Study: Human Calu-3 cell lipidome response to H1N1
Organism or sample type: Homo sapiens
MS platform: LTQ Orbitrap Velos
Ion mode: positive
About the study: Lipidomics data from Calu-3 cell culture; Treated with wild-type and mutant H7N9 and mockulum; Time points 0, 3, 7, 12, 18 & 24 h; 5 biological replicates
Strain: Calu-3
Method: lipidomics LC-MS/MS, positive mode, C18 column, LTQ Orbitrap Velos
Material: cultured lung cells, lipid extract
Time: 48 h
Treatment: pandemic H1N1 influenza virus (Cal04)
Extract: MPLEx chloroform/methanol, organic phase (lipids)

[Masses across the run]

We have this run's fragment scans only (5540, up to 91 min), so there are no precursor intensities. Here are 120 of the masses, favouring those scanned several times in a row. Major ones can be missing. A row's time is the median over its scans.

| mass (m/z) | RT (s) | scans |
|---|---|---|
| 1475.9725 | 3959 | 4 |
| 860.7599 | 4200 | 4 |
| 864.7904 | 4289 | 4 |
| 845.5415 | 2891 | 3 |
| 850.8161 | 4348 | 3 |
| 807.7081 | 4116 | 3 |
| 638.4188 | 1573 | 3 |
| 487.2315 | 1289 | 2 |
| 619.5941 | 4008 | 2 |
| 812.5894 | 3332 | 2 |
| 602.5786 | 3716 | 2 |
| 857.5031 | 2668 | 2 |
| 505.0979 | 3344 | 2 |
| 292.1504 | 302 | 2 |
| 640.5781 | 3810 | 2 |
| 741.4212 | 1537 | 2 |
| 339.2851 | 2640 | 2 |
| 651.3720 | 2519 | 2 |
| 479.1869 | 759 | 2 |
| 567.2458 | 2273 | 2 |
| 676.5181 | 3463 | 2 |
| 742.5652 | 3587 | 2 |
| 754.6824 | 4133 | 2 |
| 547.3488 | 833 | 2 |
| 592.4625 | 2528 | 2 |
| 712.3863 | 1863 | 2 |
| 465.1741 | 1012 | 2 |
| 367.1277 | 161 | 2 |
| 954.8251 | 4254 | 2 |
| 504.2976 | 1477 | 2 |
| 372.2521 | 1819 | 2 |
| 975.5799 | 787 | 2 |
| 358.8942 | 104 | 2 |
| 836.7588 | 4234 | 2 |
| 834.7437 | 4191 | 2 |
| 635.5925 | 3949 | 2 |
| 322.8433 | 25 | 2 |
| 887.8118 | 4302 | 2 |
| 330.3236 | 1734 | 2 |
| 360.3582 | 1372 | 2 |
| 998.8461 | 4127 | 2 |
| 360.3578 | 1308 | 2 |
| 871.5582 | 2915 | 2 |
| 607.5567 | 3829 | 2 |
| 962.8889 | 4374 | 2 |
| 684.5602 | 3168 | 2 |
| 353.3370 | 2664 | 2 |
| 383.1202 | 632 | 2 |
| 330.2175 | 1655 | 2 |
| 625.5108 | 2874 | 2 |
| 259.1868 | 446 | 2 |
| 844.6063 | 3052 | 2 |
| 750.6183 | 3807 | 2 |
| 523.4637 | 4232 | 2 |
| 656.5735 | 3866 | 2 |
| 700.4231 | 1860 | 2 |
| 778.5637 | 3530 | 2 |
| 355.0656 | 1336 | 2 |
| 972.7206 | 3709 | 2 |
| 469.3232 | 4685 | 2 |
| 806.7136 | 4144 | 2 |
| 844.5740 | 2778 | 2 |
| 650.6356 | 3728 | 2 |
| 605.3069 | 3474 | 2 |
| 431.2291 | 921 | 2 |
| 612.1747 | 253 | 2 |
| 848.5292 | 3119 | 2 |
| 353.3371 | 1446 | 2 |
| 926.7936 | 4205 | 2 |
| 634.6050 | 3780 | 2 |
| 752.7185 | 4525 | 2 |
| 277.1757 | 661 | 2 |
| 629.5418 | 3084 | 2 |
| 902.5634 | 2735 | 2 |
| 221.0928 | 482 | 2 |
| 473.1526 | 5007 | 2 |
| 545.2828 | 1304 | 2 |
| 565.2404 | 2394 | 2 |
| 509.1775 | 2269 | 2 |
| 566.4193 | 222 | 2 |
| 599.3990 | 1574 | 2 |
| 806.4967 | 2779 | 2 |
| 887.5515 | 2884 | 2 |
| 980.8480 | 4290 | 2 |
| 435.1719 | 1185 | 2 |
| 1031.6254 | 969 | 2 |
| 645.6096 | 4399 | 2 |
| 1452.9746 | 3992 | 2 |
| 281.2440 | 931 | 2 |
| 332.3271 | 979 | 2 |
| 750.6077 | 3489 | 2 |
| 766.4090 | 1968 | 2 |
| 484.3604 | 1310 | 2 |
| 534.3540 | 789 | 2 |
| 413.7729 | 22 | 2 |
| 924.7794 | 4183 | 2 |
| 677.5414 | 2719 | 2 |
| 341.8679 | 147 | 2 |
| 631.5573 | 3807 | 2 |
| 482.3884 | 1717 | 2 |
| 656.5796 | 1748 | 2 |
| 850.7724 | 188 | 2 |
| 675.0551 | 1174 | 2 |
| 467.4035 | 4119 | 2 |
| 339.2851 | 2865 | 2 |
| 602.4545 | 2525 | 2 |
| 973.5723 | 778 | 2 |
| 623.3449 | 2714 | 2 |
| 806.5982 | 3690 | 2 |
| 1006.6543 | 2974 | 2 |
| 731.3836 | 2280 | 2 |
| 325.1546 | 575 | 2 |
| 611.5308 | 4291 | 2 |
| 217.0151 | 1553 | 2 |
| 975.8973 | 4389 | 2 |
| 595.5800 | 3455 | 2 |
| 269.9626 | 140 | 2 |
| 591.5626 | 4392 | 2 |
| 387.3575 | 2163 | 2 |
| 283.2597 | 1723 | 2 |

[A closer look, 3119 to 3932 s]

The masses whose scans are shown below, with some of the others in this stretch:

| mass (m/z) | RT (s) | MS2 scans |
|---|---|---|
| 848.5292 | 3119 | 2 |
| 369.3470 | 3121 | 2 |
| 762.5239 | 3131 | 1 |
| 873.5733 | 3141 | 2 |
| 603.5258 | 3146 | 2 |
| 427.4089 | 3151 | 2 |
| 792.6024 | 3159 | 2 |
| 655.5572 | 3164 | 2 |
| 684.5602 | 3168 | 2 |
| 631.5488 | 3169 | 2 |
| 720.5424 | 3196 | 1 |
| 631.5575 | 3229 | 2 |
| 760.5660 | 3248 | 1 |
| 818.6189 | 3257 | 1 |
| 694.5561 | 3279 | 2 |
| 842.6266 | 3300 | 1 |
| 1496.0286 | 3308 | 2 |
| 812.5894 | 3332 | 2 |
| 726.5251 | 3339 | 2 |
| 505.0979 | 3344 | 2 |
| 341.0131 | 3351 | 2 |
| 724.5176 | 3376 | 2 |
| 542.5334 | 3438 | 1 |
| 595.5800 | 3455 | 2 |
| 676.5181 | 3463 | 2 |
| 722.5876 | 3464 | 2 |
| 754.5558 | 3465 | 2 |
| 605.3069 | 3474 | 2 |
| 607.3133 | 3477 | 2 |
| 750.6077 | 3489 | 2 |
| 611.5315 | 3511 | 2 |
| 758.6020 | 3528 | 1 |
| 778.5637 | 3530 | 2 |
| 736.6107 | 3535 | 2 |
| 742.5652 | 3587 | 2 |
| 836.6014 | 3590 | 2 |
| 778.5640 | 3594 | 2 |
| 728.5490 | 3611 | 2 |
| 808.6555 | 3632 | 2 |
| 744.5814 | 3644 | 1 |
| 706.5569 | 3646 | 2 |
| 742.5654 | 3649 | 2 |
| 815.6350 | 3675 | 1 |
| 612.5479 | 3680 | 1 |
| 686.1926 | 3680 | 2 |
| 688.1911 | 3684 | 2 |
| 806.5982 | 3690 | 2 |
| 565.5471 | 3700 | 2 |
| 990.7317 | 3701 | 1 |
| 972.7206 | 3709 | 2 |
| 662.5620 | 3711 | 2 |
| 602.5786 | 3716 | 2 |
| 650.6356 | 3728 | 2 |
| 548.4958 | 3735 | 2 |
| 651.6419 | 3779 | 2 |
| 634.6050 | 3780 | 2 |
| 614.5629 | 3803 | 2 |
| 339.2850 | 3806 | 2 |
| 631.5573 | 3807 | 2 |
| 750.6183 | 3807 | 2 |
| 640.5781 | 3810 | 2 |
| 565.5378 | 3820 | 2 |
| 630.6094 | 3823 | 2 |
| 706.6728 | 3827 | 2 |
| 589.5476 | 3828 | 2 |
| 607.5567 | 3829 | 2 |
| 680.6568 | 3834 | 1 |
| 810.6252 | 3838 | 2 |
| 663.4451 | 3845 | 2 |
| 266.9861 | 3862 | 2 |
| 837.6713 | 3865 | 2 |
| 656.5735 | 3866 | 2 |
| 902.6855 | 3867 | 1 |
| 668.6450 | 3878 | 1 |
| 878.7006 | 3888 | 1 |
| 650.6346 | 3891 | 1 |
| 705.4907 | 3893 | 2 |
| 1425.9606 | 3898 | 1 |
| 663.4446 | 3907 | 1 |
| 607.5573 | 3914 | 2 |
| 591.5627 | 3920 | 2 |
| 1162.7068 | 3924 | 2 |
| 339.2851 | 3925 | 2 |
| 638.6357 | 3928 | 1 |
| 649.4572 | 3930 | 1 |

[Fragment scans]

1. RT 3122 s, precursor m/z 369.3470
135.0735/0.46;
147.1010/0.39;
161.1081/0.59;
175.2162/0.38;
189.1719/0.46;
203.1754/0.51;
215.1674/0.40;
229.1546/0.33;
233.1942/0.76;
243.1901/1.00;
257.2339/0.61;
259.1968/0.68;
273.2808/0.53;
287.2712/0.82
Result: No confident match or formula.

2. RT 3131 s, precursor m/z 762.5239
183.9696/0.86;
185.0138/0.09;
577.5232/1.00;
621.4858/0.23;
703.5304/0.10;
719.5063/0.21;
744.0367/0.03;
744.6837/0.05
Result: Lipid: PS 34:1 (C40H76NO10P, [M+H]+).
Assigned peaks:
- m/z 621.4858 C34H70O7P+
- m/z 703.5304 C39H76O8P+

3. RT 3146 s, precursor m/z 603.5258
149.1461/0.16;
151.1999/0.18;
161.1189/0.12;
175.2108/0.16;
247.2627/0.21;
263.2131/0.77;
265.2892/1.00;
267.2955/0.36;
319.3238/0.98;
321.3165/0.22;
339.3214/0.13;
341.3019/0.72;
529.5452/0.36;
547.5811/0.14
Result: Tentative composition C39H69O4+. What was isolated is the M+2 isotope of that ion.

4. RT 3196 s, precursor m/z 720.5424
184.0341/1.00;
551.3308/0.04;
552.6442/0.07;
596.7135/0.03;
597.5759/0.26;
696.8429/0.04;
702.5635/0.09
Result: Tentative composition C42H74NO8+. A better scan would help confirm this. Much of the strong signal is not assigned to this ion.

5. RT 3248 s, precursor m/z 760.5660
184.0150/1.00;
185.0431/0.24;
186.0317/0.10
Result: Tentatively the lipid PC 34:2 (C42H80NO8P, [M+H]+). What was isolated is the M+2 isotope of that ion. Estimated probability 0.51.

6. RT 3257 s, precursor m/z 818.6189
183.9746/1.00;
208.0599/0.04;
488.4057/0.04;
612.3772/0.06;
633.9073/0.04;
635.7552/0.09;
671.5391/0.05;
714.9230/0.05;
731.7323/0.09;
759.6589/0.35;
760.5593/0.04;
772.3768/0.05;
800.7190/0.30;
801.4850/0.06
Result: Tentative composition C45H87NO9P+. What was isolated is the M+2 isotope of that ion.

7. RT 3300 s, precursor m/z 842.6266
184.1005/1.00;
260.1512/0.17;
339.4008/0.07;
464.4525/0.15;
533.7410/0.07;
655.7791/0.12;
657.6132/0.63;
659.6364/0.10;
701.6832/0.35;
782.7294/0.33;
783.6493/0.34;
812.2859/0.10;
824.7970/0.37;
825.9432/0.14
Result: Tentative composition C47H89NO9P+.

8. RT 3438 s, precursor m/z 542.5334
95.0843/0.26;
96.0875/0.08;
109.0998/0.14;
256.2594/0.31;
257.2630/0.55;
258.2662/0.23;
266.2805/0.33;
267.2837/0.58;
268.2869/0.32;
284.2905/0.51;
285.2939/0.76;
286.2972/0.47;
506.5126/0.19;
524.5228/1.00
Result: Losses from the precursor: H2O to 524.5228, 2 H2O to 506.5126.

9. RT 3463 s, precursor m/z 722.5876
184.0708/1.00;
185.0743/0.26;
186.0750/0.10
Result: Formula candidates: C42H80N3O4S+ 0.09.

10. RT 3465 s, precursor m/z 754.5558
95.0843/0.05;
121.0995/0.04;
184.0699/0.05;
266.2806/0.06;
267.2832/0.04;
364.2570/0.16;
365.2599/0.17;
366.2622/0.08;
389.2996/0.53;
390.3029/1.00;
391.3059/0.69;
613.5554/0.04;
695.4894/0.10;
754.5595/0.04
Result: Formula candidates: C41H76N3O9+ 0.28.

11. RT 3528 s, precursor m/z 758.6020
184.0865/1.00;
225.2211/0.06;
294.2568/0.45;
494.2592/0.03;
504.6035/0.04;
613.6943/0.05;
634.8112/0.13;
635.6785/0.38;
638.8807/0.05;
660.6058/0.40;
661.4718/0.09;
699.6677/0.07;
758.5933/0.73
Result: Formula candidates: C43H85NO7P+ 0.12.

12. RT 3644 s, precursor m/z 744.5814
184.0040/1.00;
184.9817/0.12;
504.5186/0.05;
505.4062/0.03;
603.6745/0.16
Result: Tentative composition C42H81NO7P+. What was isolated is the M+2 isotope of that ion.

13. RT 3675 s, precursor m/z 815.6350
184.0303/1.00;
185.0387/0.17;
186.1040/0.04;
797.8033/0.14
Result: Tentative composition C48H88NaO8+. Another ion of the same compound would help confirm this.

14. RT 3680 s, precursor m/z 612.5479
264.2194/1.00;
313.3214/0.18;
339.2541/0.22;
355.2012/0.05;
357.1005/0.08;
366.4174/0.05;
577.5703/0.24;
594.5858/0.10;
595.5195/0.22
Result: Losses from the precursor: NH3 to 595.5195. Formula candidates: C39H70N3O2+ 0.49.

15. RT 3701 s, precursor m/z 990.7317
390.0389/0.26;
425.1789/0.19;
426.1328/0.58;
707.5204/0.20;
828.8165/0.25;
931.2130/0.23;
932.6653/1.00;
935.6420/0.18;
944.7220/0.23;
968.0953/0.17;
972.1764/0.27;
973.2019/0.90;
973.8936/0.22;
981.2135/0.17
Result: Losses from the precursor: CH2O2 to 944.7220.

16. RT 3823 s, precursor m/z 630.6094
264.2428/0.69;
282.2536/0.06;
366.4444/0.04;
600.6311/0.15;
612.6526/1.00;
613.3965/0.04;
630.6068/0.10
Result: Reads as inorganic or metal-containing ion. Estimated probability 0.80.

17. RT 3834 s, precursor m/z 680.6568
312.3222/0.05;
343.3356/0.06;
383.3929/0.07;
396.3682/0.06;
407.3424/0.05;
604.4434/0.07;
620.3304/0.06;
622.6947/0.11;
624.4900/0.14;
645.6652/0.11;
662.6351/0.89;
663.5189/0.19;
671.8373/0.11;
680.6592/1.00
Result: Tentative composition C43H86NO4+. Much of the strong signal is not assigned to this ion.

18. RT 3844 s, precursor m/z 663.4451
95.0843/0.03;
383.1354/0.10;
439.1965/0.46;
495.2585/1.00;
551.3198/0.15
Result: Formula candidates: C38H63O9+ 0.33.

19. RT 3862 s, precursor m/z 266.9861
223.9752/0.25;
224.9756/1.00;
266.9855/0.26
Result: Reads as inorganic or metal-containing ion. Estimated probability 0.80.

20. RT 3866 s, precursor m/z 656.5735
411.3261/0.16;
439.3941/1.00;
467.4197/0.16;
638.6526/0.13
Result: Formula candidates: C41H74N3O3+ 0.26.

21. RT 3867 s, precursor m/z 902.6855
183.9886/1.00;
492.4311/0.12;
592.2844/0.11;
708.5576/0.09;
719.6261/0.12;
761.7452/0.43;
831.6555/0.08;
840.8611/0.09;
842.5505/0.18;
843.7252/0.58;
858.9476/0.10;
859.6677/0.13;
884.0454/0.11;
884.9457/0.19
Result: Tentative composition C50H97NO10P+. A better scan would help confirm this.

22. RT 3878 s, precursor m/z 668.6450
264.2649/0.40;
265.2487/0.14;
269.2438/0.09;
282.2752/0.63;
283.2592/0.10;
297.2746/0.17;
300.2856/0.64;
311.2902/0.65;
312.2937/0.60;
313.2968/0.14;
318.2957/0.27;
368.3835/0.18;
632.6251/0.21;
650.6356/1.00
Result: Losses from the precursor: H2O to 650.6356, 2 H2O to 632.6251.

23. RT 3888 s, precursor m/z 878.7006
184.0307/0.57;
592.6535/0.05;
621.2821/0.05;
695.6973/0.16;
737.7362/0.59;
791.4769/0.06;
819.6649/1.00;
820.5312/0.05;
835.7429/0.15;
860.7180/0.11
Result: C52H97NO7P+; most likely C52H96NO7P as [M+H]+. No structure assigned. A better scan would help confirm this. Estimated probability 0.80.
Assigned peaks:
- m/z 695.6973 C48H89NO+•
- m/z 819.6649 C50H92O6P+

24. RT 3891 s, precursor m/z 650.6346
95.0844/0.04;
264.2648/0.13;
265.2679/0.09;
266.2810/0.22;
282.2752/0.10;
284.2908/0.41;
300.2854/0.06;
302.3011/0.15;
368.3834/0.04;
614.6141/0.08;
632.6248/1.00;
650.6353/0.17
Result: Tentative composition C42H82NO3+. What was isolated is the M+2 isotope of that ion.

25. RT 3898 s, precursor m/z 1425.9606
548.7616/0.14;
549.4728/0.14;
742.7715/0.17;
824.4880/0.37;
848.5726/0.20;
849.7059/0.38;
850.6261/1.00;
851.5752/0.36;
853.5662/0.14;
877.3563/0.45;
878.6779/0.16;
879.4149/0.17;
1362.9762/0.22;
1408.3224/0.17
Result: Tentative composition C77H142NaO17P2+. What was isolated is the M+2 isotope of that ion.

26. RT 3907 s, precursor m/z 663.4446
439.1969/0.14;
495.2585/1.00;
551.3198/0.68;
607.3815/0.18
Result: Losses from the precursor: C4H8 to 607.3815. Formula candidates: C38H63O9+ 0.20.

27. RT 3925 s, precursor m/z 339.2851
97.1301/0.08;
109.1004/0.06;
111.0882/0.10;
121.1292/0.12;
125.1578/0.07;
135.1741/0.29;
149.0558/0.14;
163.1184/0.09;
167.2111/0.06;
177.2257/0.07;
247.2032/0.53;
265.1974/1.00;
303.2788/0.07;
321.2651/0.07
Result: Fragments with one fitting formula: 109.1004 C8H13+.

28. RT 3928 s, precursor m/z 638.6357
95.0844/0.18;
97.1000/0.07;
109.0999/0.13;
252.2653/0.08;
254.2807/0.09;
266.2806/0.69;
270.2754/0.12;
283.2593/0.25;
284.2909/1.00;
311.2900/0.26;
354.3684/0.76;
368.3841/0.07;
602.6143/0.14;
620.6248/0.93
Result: Losses from the precursor: H2O to 620.6248, 2 H2O to 602.6143.

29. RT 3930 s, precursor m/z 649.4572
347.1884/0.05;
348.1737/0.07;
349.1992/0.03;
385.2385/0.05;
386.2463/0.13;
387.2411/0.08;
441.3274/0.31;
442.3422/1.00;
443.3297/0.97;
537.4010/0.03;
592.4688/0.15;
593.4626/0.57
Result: Formula candidates: C33H66N2O8P+ 0.11.

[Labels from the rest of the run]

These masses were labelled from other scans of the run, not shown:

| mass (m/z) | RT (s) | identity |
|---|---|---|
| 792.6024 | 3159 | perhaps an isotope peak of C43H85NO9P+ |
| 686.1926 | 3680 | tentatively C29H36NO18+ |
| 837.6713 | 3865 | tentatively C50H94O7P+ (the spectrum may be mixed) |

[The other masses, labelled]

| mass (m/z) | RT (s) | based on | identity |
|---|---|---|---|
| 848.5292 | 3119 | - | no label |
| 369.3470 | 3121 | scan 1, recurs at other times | no label (perhaps background, or a peak's tail) |
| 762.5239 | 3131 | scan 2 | PS 34:1, C40H76NO10P [M+H]+ |
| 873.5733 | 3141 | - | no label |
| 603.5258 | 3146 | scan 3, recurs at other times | perhaps an isotope peak of C39H69O4+ (perhaps background, or a peak's tail) |
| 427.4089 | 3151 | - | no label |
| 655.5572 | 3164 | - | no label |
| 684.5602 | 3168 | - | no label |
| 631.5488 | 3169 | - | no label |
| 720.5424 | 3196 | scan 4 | tentatively C42H74NO8+ (the spectrum may be mixed) |
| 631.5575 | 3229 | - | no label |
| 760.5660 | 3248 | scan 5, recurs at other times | perhaps an isotope peak of C42H81NO8P+ (perhaps background, or a peak's tail) |
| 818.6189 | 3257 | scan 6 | perhaps an isotope peak of C45H87NO9P+ |
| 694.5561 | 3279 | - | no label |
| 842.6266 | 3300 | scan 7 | tentatively C47H89NO9P+ |
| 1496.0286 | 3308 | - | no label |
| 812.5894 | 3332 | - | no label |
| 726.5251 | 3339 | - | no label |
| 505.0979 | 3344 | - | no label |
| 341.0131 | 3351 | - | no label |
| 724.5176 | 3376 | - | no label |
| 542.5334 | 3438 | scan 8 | no label |
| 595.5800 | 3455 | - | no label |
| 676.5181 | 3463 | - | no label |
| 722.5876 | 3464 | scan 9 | no label |
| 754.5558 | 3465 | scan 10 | no label |
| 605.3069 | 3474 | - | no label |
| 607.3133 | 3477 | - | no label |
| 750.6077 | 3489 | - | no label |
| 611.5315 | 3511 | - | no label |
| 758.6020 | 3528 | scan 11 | no label |
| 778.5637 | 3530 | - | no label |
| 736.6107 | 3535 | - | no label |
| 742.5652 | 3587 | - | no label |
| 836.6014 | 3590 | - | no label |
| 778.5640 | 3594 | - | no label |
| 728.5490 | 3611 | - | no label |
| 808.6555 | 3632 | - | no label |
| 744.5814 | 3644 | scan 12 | perhaps an isotope peak of C42H81NO7P+ |
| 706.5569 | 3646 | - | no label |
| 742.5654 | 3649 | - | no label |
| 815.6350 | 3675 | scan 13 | tentatively C48H88NaO8+ |
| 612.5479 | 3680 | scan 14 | no label |
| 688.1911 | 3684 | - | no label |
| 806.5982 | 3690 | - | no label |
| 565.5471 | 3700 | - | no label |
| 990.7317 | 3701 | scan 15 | no label |
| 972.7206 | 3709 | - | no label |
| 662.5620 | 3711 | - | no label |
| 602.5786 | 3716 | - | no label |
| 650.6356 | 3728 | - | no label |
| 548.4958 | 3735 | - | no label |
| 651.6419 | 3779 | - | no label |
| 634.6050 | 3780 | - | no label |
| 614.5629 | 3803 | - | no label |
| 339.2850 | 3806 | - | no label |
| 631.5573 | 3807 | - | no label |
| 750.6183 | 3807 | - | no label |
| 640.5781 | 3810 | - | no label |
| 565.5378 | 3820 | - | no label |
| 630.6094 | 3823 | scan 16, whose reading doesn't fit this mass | no label |
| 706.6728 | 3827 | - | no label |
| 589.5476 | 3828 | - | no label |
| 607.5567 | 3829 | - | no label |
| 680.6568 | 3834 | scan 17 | tentatively C43H86NO4+ (the spectrum may be mixed) |
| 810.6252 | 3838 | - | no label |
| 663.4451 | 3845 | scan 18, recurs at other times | no label (perhaps background, or a peak's tail) |
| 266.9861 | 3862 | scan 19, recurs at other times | probably an inorganic or metal-containing ion (perhaps background, or a peak's tail) |
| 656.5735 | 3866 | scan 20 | no label |
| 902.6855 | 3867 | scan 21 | tentatively C50H97NO10P+ |
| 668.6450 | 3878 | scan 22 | no label |
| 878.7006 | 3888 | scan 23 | probably C52H96NO7P [M+H]+ |
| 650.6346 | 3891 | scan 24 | perhaps an isotope peak of C42H82NO3+ |
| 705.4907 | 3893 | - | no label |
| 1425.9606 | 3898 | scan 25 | perhaps an isotope peak of C77H142NaO17P2+ |
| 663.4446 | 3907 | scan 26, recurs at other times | no label (perhaps background, or a peak's tail) |
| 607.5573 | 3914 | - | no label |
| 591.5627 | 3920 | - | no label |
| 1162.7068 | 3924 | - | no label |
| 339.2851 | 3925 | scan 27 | no label |
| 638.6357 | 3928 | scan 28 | no label |
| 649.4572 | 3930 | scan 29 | no label |